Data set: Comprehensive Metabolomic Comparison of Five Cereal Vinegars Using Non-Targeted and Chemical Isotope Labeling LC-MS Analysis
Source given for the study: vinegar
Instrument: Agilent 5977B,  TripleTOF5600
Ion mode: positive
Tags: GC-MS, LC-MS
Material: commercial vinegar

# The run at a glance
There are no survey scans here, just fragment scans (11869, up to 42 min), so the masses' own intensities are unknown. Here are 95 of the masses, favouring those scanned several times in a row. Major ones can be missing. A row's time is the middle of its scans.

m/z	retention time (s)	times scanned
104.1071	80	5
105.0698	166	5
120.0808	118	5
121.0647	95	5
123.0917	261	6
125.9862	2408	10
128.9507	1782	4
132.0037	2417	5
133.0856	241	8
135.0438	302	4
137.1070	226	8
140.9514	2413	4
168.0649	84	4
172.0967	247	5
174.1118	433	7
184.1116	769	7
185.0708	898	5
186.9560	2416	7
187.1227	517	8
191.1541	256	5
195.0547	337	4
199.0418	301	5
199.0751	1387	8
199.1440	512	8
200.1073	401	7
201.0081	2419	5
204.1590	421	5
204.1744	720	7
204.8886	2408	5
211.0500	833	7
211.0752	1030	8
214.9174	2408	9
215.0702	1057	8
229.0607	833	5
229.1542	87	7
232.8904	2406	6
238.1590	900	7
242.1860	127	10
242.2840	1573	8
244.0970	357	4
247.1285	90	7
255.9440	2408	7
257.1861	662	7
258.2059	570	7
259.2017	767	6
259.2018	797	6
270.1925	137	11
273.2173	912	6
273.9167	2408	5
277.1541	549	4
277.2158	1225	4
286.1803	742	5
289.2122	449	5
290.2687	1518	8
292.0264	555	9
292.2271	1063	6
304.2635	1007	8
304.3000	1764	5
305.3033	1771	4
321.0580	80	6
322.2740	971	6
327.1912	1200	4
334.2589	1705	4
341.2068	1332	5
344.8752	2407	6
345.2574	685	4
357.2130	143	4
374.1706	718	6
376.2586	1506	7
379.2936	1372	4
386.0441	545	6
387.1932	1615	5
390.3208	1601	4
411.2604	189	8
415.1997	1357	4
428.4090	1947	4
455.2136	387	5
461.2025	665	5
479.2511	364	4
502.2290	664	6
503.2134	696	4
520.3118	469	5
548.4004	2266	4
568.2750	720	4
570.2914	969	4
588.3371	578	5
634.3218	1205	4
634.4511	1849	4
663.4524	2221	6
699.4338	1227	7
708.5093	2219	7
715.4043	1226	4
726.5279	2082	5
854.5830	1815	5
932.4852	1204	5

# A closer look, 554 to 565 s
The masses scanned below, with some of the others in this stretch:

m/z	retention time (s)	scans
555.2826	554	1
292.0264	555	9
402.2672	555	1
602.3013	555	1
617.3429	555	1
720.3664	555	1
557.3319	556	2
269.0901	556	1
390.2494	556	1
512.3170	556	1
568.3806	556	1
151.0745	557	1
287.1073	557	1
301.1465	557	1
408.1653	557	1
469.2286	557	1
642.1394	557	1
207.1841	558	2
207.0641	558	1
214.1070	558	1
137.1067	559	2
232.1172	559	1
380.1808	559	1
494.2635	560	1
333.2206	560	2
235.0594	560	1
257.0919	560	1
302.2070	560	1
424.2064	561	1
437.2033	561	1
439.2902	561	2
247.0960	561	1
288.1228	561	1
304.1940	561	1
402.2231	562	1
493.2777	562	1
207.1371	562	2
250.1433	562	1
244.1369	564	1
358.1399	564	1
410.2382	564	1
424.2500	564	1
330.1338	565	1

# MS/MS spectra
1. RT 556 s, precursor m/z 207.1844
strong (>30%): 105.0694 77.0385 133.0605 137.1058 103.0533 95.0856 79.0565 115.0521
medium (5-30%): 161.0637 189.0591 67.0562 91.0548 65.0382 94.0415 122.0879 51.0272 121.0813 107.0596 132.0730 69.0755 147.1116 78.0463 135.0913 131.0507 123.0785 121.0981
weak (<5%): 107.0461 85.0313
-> Likely formula C13H22N2 ([M+H]+, ion C13H23N2+).
Assigned peaks: 65.0382: C5H5+; 77.0385: C6H5+; 91.0548: C7H7+; 95.0856: C7H11+; 103.0533: C8H7+; 105.0694: C8H9+; 107.0596: C6H7N2+; 135.0913: C8H11N2+ (C5H12 lost)

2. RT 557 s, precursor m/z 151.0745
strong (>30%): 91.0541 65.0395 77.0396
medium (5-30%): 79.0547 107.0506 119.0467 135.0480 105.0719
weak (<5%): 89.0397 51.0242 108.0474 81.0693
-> Composition C9H11O2+; not identified further.
Assigned peaks: 65.0395: C5H5+ (C4H6O2 lost); 77.0396: C6H5+ (C3H6O2 lost); 79.0547: C6H7+ (C3H4O2 lost); 89.0397: C7H5+ (C2H6O2 lost); 91.0541: C7H7+ (C2H4O2 lost)

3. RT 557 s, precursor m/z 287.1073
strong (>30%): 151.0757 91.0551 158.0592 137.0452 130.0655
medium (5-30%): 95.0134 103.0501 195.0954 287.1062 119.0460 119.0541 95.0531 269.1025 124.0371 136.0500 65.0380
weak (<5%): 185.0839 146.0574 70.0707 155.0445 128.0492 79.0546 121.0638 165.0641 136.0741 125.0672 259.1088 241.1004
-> Fragments with one fitting formula: 130.0655 C9H8N+, 95.0134 C5H3O2+, 91.0551 C7H7+. Possible markers: 130.0655 (indole methylene), 91.0551 (benzyl or tropylium).

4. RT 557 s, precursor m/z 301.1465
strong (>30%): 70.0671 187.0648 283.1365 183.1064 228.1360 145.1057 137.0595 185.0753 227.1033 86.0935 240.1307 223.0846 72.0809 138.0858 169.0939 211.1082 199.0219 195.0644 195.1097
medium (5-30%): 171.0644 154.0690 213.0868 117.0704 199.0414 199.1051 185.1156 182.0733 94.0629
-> Losses from the precursor: H2O to 283.1365. Fragments with one fitting formula: 117.0704 C9H9+, 72.0809 C4H10N+.

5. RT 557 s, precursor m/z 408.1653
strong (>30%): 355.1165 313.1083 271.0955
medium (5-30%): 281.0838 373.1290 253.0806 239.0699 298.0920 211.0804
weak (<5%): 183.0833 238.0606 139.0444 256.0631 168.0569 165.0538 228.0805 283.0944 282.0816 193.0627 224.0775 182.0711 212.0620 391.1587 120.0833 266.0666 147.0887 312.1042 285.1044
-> Likely formula C20H22O8 ([M+NH4]+, ion C20H26NO8+).
Assigned peaks: 211.0804: C7H15O7+; 271.0955: C16H15O4+; 298.0920: C13H16NO7+; 313.1083: C18H17O5+; 355.1165: C20H19O6+ (2 H2O + NH3 lost); 373.1290: C20H21O7+ (H2O + NH3 lost)

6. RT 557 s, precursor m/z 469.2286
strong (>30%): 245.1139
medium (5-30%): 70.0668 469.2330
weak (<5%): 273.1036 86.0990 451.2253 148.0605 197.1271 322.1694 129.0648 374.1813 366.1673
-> Likely formula C21H32N4O8 ([M+H]+, ion C21H33N4O8+). Likely class: Polypeptides.
Structure candidates for C21H32N4O8 [M+H]+, most likely first: CCC(C)C(NC(=O)C1CCC(=O)N1)C(=O)N1CCCC1C(=O)NC(CCC(=O)O)C(=O)O (in silico): 14%; other: 86%
Assigned peaks: 245.1139: C10H17N2O5+; 273.1036: C6H17N4O8+; 469.2330: C21H33N4O8+ precursor

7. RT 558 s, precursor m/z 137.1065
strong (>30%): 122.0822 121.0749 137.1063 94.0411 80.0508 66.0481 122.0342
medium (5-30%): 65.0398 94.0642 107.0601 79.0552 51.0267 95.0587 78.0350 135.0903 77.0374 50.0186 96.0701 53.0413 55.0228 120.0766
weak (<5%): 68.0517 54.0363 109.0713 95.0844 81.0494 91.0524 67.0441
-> Likely formula C8H12N2 ([M+H]+, ion C8H13N2+).

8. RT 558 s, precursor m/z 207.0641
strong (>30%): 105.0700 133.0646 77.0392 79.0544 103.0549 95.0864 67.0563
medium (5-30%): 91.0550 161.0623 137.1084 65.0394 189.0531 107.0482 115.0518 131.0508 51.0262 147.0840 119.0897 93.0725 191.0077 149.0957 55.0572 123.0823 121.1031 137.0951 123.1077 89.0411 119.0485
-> Likely formula C11H10O4 ([M+H]+, ion C11H11O4+).
Assigned peaks: 65.0394: C5H5+; 77.0392: C6H5+; 79.0544: C6H7+; 91.0550: C7H7+; 103.0549: C8H7+; 105.0700: C8H9+; 107.0482: C7H7O+; 119.0485: C8H7O+ (C3H4O3 lost); 133.0646: C9H9O+ (C2H2O3 lost)

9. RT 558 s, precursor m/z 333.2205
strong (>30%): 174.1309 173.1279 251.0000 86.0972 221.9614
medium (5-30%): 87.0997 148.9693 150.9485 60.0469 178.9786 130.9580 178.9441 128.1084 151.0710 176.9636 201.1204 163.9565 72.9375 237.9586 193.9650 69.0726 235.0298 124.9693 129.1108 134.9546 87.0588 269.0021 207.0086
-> Composition C15H30N3O5+; not identified further. The selected precursor is its M+1 isotope peak.

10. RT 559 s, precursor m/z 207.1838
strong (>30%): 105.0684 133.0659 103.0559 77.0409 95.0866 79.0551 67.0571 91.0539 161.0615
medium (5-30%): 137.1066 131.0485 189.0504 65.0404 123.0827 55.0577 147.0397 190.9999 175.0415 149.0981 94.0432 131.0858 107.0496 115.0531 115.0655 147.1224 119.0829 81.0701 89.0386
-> Best ion formula, uncertain: C13H23N2+. A better scan would help confirm this. Some main peaks are unassigned, so the spectrum may be mixed.

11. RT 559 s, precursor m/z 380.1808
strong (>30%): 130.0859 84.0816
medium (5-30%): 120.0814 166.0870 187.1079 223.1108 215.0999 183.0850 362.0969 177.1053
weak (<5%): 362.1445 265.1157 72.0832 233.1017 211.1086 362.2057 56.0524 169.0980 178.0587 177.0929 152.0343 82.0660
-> Likely formula C18H25N3O6 ([M+H]+, ion C18H26N3O6+).
Assigned peaks: 84.0816: C5H10N+; 120.0814: C8H10N+; 130.0859: C6H12NO2+; 166.0870: C9H12NO2+; 187.1079: C8H15N2O3+; 223.1108: C16H15O+

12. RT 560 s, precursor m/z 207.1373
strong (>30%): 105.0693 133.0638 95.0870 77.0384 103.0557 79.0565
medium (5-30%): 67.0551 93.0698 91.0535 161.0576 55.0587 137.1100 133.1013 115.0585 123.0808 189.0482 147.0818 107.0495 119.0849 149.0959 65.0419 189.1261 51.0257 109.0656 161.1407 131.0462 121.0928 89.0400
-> Composition C13H19O2+; not identified further.
Assigned peaks: 67.0551: C5H7+; 77.0384: C6H5+; 91.0535: C7H7+; 93.0698: C7H9+; 105.0693: C8H9+; 107.0495: C7H7O+; 109.0656: C7H9O+ (C6H10O lost); 119.0849: C9H11+ (C4H8O2 lost); 123.0808: C8H11O+ (C5H8O lost); 133.0638: C9H9O+ (C4H10O lost); 133.1013: C10H13+ (C3H6O2 lost); 147.0818: C10H11O+ (C3H8O lost); 149.0959: C10H13O+ (C3H6O lost); 189.1261: C13H17O+ (H2O lost)

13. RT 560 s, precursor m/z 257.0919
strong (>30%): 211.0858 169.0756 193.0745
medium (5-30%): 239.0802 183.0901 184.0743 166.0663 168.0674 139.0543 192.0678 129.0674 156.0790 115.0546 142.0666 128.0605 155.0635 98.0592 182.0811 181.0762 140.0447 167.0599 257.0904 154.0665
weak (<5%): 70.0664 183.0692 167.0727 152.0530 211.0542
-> Likely formula C14H12N2O3 ([M+H]+, ion C14H13N2O3+).
Assigned peaks: 70.0664: C4H8N+; 98.0592: C5H8NO+; 115.0546: C9H7+; 139.0543: C11H7+; 154.0665: C11H8N+; 166.0663: C12H8N+ (C2H5NO3 lost); 167.0599: C11H7N2+ (C3H6O3 lost); 169.0756: C11H9N2+ (C3H4O3 lost); 181.0762: C12H9N2+ (C2H4O3 lost); 211.0858: C13H11N2O+ (CH2O2 lost); 239.0802: C14H11N2O2+ (H2O lost); 257.0904: C14H13N2O3+ precursor

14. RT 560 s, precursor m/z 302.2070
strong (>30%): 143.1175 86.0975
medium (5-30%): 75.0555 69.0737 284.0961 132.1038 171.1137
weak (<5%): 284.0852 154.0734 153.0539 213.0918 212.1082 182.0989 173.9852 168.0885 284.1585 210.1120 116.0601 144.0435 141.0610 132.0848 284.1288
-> Likely formula C14H27N3O4 ([M+H]+, ion C14H28N3O4+).
Structure candidates for C14H27N3O4 [M+H]+, most likely first: Gly-Ile-Ile, CCC(C)C(NC(=O)C(NC(=O)CN)C(C)CC)C(=O)O: 17%; Gly-Leu-Ile, CCC(C)C(NC(=O)C(CC(C)C)NC(=O)CN)C(=O)O: 5%; Gly-Ile-Leu, CCC(C)C(NC(=O)CN)C(=O)NC(CC(C)C)C(=O)O: 4%; other: 74%
Assigned peaks: 75.0555: C2H7N2O+; 86.0975: C5H12N+; 143.1175: C7H15N2O+; 153.0539: C8H9O3+; 171.1137: C8H15N2O2+

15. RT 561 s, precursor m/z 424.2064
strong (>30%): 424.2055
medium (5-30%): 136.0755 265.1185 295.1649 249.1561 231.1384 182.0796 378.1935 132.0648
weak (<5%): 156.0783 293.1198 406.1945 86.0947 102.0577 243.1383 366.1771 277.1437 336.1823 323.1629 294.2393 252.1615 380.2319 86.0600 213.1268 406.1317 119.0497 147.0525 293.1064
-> Likely formula C20H29N3O7 ([M+H]+, ion C20H30N3O7+). Likely class: Polypeptides.
Assigned peaks: 86.0600: C4H8NO+; 119.0497: C8H7O+; 132.0648: C5H10NO3+; 136.0755: C8H10NO+; 213.1268: C15H17O+; 231.1384: C15H19O2+; 243.1383: C16H19O2+; 252.1615: C14H22NO3+; 265.1185: C13H17N2O4+; 277.1437: C16H21O4+; 293.1198: C19H17O3+; 295.1649: C15H23N2O4+; 336.1823: C18H26NO5+ (C2H4N2O2 lost); 406.1945: C20H28N3O6+ (H2O lost); 424.2055: C20H30N3O7+ precursor

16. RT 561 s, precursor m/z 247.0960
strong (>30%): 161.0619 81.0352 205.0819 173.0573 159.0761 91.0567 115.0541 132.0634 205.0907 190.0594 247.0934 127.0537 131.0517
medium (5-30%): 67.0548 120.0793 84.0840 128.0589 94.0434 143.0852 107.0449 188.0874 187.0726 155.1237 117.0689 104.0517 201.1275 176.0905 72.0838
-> Losses from the precursor: C5H8O4 to 115.0541. Fragments with one fitting formula: 115.0541 C9H7+, 67.0548 C5H7+.

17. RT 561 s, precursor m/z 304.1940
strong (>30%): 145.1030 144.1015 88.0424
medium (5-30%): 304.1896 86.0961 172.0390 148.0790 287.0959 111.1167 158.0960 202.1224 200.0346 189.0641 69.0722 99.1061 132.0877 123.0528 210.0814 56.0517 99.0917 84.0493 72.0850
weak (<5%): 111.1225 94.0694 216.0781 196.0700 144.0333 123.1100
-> Fragments with one fitting formula: 111.1167 C8H15+, 99.0917 C5H11N2+, 86.0961 C5H12N+. Possible markers: 86.0961 (leucine or isoleucine immonium).

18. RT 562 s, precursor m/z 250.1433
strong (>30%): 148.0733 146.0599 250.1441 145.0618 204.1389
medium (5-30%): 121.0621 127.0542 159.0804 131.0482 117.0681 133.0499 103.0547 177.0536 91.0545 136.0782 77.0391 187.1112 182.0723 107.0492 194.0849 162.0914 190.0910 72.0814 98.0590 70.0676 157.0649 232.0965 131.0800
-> Composition C14H20NO3+; not identified further.
Assigned peaks: 72.0814: C4H10N+; 77.0391: C6H5+; 91.0545: C7H7+; 98.0590: C5H8NO+; 103.0547: C8H7+; 107.0492: C7H7O+; 127.0542: C10H7+; 131.0482: C9H7O+; 146.0599: C9H8NO+; 157.0649: C11H9O+; 159.0804: C11H11O+ (C3H9NO2 lost); 162.0914: C10H12NO+ (C4H8O2 lost); 177.0536: C10H9O3+ (C4H11N lost); 187.1112: C13H15O+ (CH5NO2 lost); 204.1389: C13H18NO+ (CH2O2 lost); 250.1441: C14H20NO3+ precursor

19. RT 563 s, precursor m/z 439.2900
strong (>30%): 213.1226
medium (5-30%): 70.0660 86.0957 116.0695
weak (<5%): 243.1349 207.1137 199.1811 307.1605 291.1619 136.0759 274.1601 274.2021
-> Likely formula C22H38N4O5 ([M+H]+, ion C22H39N4O5+). Likely class: Polypeptides.
Structure candidates for C22H38N4O5 [M+H]+, most likely first: CCC(C)C(N)C(=O)NC(CC(C)C)C(=O)N1CCCC1C(=O)N1CCCC1C(=O)O: 6%; CCC(C)C(NC(=O)C(N)CC(C)C)C(=O)N1CCCC1C(=O)N1CCCC1C(=O)O (in silico): 4%; CCC(C)C(N)C(=O)NC(C(=O)N1CCCC1C(=O)N1CCCC1C(=O)O)C(C)CC (in silico): 3%; CC(C)CC(N)C(=O)NC(CC(C)C)C(=O)N1CCCC1C(=O)N1CCCC1C(=O)O (in silico): 3%; other: 84%
Assigned peaks: 70.0660: C4H8N+; 86.0957: C5H12N+; 207.1137: C11H15N2O2+; 213.1226: C10H17N2O3+; 243.1349: C11H19N2O4+

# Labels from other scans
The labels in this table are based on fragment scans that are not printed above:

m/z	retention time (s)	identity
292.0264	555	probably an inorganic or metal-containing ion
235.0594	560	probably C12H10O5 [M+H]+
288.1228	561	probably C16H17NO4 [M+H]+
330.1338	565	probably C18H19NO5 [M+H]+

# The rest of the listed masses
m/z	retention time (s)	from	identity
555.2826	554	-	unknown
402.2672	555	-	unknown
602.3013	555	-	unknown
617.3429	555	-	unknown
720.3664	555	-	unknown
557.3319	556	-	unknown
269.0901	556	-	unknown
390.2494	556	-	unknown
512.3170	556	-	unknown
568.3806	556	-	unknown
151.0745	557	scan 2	C9H11O2+
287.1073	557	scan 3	unknown
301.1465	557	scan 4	unknown
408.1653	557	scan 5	probably C20H22O8 [M+NH4]+
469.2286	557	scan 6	probably C21H32N4O8 [M+H]+
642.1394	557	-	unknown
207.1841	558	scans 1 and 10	probably C13H22N2 [M+H]+
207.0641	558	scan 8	probably C11H10O4 [M+H]+
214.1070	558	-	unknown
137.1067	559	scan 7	probably C8H12N2 [M+H]+
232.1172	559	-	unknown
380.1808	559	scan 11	probably C18H25N3O6 [M+H]+
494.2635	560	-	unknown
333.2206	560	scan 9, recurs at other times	perhaps an isotope peak of C15H30N3O5+ (perhaps background, or a peak's tail)
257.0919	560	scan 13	probably C14H12N2O3 [M+H]+
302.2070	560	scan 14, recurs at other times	probably C14H27N3O4 [M+H]+ (perhaps background, or a peak's tail)
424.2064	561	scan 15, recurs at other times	probably C20H29N3O7 [M+H]+ (perhaps background, or a peak's tail)
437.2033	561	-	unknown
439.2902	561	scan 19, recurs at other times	probably C22H38N4O5 [M+H]+ (perhaps background, or a peak's tail)
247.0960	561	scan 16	unknown
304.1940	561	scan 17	unknown
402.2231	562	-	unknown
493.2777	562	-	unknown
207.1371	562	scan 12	C13H19O2+
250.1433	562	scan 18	C14H20NO3+
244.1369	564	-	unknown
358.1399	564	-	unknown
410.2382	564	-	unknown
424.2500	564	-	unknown